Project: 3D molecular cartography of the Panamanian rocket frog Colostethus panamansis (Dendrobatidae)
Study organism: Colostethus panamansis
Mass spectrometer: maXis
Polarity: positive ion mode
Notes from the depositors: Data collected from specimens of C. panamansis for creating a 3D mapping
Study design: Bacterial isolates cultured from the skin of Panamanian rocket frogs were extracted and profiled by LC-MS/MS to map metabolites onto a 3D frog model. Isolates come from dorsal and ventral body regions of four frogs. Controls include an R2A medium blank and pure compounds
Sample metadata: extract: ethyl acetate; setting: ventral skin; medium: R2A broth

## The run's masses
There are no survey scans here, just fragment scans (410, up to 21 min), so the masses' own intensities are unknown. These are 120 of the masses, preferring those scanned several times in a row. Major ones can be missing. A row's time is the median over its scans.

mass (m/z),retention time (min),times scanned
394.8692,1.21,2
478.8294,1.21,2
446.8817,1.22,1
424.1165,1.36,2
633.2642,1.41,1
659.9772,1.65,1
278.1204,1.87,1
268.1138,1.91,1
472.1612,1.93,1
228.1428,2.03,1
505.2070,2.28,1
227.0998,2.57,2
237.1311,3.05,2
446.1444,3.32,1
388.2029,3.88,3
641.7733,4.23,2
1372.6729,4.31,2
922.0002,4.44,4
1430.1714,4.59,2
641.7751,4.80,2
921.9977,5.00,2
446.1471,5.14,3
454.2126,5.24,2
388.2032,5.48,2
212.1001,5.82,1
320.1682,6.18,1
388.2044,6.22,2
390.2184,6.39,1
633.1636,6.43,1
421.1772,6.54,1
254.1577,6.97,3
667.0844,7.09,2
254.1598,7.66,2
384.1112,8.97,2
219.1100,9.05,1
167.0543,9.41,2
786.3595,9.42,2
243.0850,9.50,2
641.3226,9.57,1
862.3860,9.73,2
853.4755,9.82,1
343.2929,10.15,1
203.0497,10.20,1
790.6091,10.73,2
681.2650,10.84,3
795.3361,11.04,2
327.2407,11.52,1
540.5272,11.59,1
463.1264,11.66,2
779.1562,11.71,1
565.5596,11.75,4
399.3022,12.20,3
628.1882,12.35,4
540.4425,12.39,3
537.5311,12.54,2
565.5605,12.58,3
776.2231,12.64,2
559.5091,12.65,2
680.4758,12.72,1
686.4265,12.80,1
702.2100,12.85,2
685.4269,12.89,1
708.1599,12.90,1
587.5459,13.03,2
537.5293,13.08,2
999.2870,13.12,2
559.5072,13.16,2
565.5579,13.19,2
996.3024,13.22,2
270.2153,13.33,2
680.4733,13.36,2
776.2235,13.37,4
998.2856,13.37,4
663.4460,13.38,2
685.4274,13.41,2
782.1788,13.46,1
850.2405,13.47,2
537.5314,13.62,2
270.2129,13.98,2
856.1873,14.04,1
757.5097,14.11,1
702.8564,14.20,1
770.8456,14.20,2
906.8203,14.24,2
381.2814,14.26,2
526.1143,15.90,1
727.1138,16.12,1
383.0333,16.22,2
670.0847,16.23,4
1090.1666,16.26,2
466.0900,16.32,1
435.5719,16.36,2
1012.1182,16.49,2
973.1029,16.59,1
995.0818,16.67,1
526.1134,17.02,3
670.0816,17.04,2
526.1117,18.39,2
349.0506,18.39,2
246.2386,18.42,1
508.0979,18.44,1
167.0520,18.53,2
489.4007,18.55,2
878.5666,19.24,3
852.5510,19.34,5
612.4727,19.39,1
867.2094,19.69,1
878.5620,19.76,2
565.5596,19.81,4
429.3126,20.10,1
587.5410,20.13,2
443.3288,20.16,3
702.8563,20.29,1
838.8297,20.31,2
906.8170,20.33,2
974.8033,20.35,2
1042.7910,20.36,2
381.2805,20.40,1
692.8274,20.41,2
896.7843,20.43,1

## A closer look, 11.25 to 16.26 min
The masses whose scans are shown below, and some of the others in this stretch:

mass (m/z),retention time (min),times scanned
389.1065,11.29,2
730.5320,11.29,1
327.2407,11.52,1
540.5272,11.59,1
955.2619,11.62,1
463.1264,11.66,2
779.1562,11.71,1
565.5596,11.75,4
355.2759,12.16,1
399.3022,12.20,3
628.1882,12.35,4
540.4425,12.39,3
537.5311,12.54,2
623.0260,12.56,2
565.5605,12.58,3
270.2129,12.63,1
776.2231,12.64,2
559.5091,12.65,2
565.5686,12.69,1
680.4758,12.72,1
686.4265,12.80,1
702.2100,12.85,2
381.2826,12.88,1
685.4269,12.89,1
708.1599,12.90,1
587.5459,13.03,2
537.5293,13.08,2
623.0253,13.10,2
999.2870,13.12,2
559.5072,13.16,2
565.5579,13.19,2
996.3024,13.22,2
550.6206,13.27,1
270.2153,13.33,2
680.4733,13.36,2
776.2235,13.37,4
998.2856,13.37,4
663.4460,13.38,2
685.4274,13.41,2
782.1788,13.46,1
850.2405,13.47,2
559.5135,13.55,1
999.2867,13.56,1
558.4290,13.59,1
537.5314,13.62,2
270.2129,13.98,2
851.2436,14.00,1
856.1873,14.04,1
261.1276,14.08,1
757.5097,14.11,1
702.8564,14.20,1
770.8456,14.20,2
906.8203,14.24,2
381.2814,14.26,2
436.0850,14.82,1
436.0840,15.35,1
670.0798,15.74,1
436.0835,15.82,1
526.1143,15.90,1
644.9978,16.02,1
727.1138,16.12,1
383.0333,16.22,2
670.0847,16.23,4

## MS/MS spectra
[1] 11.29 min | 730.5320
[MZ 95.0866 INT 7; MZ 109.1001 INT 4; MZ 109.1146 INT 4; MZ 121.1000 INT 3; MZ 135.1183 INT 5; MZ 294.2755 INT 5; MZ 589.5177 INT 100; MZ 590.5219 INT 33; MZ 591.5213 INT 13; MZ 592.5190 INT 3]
The ion is C40H77NO8P+. Confidence 0.99. Class: Glycerophospholipids.
Peaks:
  589.5177 C38H69O4+
  135.1183 C10H15+
  109.1001 C8H13+
  95.0866 C7H11+

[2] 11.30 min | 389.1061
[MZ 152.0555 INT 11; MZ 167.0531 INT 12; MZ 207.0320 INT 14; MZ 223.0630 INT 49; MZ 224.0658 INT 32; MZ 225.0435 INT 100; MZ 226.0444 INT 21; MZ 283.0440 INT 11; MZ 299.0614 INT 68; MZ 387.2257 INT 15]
Likely siloxane background ion. Confidence 0.66.

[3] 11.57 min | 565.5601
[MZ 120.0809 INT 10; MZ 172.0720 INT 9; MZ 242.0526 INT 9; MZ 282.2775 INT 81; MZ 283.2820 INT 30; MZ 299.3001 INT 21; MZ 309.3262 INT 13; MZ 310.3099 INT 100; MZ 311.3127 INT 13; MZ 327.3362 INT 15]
Tentatively N-[2-(hexadecanoylamino)ethyl]octadecanamide, CCCCCCCCCCCCCCCCCC(=O)NCCNC(=O)CCCCCCCCCCCCCCC or a related isomer (C36H72N2O2, [M+H]+). This scan alone may not settle the call. Confidence 0.64.
Peaks:
  327.3362 C20H43N2O+
  310.3099 C20H40NO+
  309.3262 C20H41N2+
  282.2775 C18H36NO+
  120.0809 C8H10N+

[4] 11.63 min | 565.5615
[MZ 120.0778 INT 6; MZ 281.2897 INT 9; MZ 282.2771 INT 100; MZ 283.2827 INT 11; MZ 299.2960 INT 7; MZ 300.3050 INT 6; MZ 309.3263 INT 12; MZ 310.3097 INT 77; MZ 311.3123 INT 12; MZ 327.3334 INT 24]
Tentatively N-[2-(hexadecanoylamino)ethyl]octadecanamide, CCCCCCCCCCCCCCCCCC(=O)NCCNC(=O)CCCCCCCCCCCCCCC or a related isomer (C36H72N2O2, [M+H]+). This scan alone may not settle the call. Confidence 0.66.
Peaks:
  327.3334 C20H43N2O+
  310.3097 C20H40NO+
  309.3263 C20H41N2+
  299.2960 C19H39O2+
  282.2771 C18H36NO+

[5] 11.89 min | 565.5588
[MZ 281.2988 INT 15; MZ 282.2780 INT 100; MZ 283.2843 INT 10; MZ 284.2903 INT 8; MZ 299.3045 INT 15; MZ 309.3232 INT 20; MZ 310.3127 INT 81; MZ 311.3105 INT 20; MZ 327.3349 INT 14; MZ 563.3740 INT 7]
Likely formula C36H72N2O2 ([M+H]+, ion C36H73N2O2+). Confidence 0.96.
Ranked candidates for C36H72N2O2 [M+H]+:
  N-[2-(hexadecanoylamino)ethyl]octadecanamide, CCCCCCCCCCCCCCCCCC(=O)NCCNC(=O)CCCCCCCCCCCCCCC, p=0.55
  other, p=0.45
Peaks:
  327.3349 C20H43N2O+
  310.3127 C20H40NO+
  309.3232 C20H41N2+
  299.3045 C18H39N2O+
  282.2780 C18H36NO+

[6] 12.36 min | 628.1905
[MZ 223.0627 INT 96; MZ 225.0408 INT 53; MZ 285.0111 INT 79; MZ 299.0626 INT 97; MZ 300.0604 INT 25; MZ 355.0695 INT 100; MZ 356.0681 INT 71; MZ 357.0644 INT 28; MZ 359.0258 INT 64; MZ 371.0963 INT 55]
Likely siloxane background ion. Confidence 0.95.

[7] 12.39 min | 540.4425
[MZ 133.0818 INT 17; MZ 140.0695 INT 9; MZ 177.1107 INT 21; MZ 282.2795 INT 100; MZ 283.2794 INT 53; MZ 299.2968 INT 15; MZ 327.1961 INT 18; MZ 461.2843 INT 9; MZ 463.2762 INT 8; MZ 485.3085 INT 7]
Ion formula probably C28H62NO8+. This spectrum alone may not be enough to confirm it. Confidence 0.52.
Peaks:
  282.2795 C18H36NO+

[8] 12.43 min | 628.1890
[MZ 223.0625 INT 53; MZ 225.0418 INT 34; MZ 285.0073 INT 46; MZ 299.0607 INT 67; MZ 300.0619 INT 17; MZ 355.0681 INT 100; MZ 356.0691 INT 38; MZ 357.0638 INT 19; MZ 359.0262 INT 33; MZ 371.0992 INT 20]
Likely siloxane background ion. Confidence 0.95.

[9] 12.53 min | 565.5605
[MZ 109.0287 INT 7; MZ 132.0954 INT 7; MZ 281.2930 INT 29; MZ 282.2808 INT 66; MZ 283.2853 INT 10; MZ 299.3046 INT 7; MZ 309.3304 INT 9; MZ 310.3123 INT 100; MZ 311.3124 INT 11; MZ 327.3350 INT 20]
Tentatively N-[2-(hexadecanoylamino)ethyl]octadecanamide, CCCCCCCCCCCCCCCCCC(=O)NCCNC(=O)CCCCCCCCCCCCCCC or a related isomer (C36H72N2O2, [M+H]+). This scan alone may not settle the call. Confidence 0.62.
Peaks:
  327.3350 C20H43N2O+
  310.3123 C20H40NO+
  299.3046 C18H39N2O+
  282.2808 C18H36NO+
  281.2930 C18H37N2+
  109.0287 C6H5O2+

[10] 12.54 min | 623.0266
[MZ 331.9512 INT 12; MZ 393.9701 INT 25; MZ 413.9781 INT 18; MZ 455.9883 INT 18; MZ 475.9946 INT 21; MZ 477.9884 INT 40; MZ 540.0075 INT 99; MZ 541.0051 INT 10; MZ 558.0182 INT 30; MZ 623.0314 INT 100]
Likely inorganic or metal-containing ion. Confidence 0.80.

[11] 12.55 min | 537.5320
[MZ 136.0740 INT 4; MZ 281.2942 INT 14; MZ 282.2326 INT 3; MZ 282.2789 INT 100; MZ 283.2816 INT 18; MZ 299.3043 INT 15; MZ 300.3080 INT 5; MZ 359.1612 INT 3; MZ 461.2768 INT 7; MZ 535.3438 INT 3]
Tentatively N-[2-(hexadecanoylamino)ethyl]hexadecanamide, CCCCCCCCCCCCCCCC(=O)NCCNC(=O)CCCCCCCCCCCCCCC or a related isomer (C34H68N2O2, [M+H]+). Confidence 0.65.
Peaks:
  299.3043 C18H39N2O+
  282.2789 C18H36NO+
  281.2942 C18H37N2+

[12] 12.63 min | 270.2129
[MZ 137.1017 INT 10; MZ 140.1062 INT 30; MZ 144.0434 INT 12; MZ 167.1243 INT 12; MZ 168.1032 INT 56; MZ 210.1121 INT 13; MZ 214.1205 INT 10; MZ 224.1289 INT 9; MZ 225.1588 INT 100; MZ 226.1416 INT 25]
Unassigned.

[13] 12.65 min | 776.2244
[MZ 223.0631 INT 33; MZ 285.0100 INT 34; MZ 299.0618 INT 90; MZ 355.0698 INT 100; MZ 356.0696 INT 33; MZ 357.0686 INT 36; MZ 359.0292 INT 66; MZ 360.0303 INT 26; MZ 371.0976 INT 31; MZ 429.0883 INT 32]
Likely siloxane background ion. Confidence 0.95.

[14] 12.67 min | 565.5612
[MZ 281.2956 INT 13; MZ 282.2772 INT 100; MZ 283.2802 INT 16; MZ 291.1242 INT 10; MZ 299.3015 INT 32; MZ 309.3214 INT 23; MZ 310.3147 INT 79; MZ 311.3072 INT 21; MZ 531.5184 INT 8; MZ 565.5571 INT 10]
The ion is C36H73N2O2+. This scan alone may not settle the call.

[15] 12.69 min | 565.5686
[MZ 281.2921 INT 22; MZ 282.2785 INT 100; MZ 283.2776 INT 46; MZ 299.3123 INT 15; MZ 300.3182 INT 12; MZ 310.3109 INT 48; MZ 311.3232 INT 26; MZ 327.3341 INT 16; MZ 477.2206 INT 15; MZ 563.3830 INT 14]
Ion formula probably C36H73N2O2+. Confidence 0.56.
Ranked candidates for C36H72N2O2 [M+H]+:
  N-[2-(hexadecanoylamino)ethyl]octadecanamide, CCCCCCCCCCCCCCCCCC(=O)NCCNC(=O)CCCCCCCCCCCCCCC, p=0.22
  N-[4-(hexadecanoylamino)butyl]hexadecanamide, CCCCCCCCCCCCCCCC(=O)NCCCCNC(=O)CCCCCCCCCCCCCCC, p=0.05
  other, p=0.73
Peaks:
  327.3341 C20H43N2O+
  310.3109 C20H40NO+
  283.2776 C17H35N2O+
  282.2785 C18H36NO+
  281.2921 C18H37N2+

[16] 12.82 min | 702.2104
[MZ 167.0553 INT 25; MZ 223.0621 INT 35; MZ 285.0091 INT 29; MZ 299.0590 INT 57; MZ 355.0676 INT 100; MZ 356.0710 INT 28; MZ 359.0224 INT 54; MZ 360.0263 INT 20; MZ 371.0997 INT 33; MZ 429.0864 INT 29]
Likely siloxane background ion. Confidence 0.95.

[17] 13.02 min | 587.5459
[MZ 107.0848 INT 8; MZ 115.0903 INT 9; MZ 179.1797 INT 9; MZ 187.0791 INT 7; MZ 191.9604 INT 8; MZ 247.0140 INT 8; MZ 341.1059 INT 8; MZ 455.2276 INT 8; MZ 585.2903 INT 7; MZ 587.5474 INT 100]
The ion is C36H72N2NaO2+. This ion alone may not settle the call.

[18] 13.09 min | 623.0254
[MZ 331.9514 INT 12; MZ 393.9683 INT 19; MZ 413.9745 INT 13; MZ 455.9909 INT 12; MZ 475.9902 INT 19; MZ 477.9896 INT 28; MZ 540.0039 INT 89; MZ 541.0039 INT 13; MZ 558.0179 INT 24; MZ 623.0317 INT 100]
Likely inorganic or metal-containing ion. Confidence 0.80.

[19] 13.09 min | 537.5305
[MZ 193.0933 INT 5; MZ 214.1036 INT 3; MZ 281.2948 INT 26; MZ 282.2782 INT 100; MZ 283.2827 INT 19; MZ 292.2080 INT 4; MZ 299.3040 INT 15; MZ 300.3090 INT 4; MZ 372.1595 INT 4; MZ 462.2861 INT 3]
Tentatively N-[2-(hexadecanoylamino)ethyl]hexadecanamide, CCCCCCCCCCCCCCCC(=O)NCCNC(=O)CCCCCCCCCCCCCCC or a related isomer (C34H68N2O2, [M+H]+). Confidence 0.65. Class: Fatty Acyls.
Peaks:
  299.3040 C18H39N2O+
  282.2782 C18H36NO+
  281.2948 C18H37N2+

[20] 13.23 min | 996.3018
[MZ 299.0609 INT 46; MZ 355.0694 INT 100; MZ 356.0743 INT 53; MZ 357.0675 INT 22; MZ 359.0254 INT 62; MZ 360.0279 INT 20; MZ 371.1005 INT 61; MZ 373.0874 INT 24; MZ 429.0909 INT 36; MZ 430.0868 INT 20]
Likely siloxane background ion. This scan alone may not settle the call. Confidence 0.93.

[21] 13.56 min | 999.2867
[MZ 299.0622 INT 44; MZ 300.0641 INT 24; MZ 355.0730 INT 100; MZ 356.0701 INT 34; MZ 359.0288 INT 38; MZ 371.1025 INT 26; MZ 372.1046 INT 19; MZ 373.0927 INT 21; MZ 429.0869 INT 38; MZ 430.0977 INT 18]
Likely siloxane background ion. Confidence 0.95.

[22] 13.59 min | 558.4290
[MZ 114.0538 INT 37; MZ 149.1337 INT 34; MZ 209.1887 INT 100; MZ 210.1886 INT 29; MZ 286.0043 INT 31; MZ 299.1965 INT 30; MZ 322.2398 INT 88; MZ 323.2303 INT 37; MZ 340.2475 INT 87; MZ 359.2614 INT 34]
By mass alone: 149.1337 C11H17+.

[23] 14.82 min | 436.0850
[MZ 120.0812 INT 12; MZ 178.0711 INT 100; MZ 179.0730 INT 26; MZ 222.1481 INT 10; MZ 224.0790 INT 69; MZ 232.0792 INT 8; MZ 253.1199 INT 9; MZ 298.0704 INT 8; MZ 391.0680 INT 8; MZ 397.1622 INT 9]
Formula candidates: C19H18NO11+ 0.19.

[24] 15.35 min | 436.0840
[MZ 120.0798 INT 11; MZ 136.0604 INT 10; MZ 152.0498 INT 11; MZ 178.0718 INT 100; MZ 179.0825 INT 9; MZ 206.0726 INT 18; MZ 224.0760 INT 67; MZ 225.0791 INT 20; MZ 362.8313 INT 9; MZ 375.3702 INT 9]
Tentatively CC(Nc1nc2c(ncn2C2OC(COP(=O)(O)O)C(O)C2O)c(=O)[nH]1)C(=O)O or a related isomer (C13H18N5O10P, [M+H]+). Confidence 0.69.
Ranked candidates for C13H18N5O10P [M+H]+:
  CC(Nc1nc2c(ncn2C2OC(COP(=O)(O)O)C(O)C2O)c(=O)[nH]1)C(=O)O, p=0.45
  other, p=0.55
Peaks:
  152.0498 C11H6N+
  120.0798 C8H10N+

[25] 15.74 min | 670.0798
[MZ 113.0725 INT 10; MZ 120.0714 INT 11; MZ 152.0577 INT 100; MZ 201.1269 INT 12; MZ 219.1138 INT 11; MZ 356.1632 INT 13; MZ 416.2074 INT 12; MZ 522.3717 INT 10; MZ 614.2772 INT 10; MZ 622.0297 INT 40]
By mass alone: 113.0725 C5H9N2O+.

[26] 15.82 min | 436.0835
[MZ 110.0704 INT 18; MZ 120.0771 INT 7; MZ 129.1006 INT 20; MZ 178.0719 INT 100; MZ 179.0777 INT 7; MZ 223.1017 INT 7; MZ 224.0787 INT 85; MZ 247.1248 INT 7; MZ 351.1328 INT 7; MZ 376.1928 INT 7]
Tentatively CC(Nc1nc2c(ncn2C2OC(COP(=O)(O)O)C(O)C2O)c(=O)[nH]1)C(=O)O or a related isomer (C13H18N5O10P, [M+H]+). Confidence 0.58.
Ranked candidates for C13H18N5O10P [M+H]+:
  CC(Nc1nc2c(ncn2C2OC(COP(=O)(O)O)C(O)C2O)c(=O)[nH]1)C(=O)O, p=0.45
  CC(Nc1nc2c(ncn2C2OC(COP(=O)(O)O)C(O)C2O)c(=O)[nH]1)OC=O, p=0.04
  other, p=0.51
Peaks:
  120.0771 C3H10N3O2+
  110.0704 C5H8N3+

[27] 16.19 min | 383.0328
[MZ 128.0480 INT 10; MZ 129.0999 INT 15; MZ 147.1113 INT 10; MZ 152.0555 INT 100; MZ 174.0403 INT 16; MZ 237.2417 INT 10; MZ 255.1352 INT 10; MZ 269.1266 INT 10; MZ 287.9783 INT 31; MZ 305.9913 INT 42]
By mass alone: 147.1113 C6H15N2O2+.

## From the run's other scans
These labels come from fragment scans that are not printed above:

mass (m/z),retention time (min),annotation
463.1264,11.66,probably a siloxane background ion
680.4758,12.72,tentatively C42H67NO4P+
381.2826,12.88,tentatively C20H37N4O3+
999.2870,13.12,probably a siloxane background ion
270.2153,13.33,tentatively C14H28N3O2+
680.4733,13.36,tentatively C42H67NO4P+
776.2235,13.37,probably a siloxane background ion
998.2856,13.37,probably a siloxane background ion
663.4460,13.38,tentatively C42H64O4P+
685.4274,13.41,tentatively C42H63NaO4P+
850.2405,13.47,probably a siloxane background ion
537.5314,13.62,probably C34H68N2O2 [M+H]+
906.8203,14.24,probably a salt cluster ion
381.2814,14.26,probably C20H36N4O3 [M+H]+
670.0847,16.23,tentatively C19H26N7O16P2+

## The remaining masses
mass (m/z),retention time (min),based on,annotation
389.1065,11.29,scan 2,probably a siloxane background ion
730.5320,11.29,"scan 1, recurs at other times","C40H77NO8P+ (perhaps background, or a peak's tail)"
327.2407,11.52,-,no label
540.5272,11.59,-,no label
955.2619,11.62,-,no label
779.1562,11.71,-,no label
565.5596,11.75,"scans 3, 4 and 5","tentatively N-[2-(hexadecanoylamino)ethyl]octadecanamide or an isomer, C36H72N2O2 [M+H]+, usually a lab contaminant"
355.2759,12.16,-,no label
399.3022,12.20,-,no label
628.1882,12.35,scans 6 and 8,probably a siloxane background ion
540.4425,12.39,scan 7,tentatively C28H62NO8+
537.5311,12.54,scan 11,"tentatively N-[2-(hexadecanoylamino)ethyl]hexadecanamide or an isomer, C34H68N2O2 [M+H]+, usually a lab contaminant"
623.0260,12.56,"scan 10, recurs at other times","probably an inorganic or metal-containing ion (perhaps background, or a peak's tail)"
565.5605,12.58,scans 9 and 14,"tentatively N-[2-(hexadecanoylamino)ethyl]octadecanamide or an isomer, C36H72N2O2 [M+H]+, usually a lab contaminant"
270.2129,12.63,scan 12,no label
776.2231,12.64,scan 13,probably a siloxane background ion
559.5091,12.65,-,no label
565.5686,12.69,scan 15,tentatively C36H73N2O2+
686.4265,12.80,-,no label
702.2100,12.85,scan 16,probably a siloxane background ion
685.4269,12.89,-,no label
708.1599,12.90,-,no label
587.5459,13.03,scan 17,probably C36H72N2NaO2+
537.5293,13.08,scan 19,"tentatively N-[2-(hexadecanoylamino)ethyl]hexadecanamide or an isomer, C34H68N2O2 [M+H]+, usually a lab contaminant"
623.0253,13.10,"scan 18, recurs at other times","probably an inorganic or metal-containing ion (perhaps background, or a peak's tail)"
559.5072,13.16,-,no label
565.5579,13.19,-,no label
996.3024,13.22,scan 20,probably a siloxane background ion
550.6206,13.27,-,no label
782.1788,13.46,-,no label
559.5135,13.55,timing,probably [M+Na]+ of the molecule that gives 537.5314 (C34H68N2O2)
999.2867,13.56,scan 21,probably a siloxane background ion
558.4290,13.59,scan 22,no label
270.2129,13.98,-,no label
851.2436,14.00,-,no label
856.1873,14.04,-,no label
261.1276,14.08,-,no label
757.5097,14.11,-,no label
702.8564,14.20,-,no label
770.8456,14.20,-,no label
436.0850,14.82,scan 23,no label
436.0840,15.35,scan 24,"tentatively CC(Nc1nc2c(ncn2C2OC(COP(=O)(O)O)C(O)C2O)c(=O)[nH]1)C(=O)O or an isomer, C13H18N5O10P [M+H]+"
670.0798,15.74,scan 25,no label
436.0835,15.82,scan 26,"tentatively CC(Nc1nc2c(ncn2C2OC(COP(=O)(O)O)C(O)C2O)c(=O)[nH]1)C(=O)O or an isomer, C13H18N5O10P [M+H]+"
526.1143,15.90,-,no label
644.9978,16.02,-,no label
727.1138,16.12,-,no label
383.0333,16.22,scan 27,no label

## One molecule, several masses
- At 13.62 min, 2 masses probably come from one molecule, C34H68N2O2: 537.5314 [M+H]+ and 559.5135 [M+Na]+.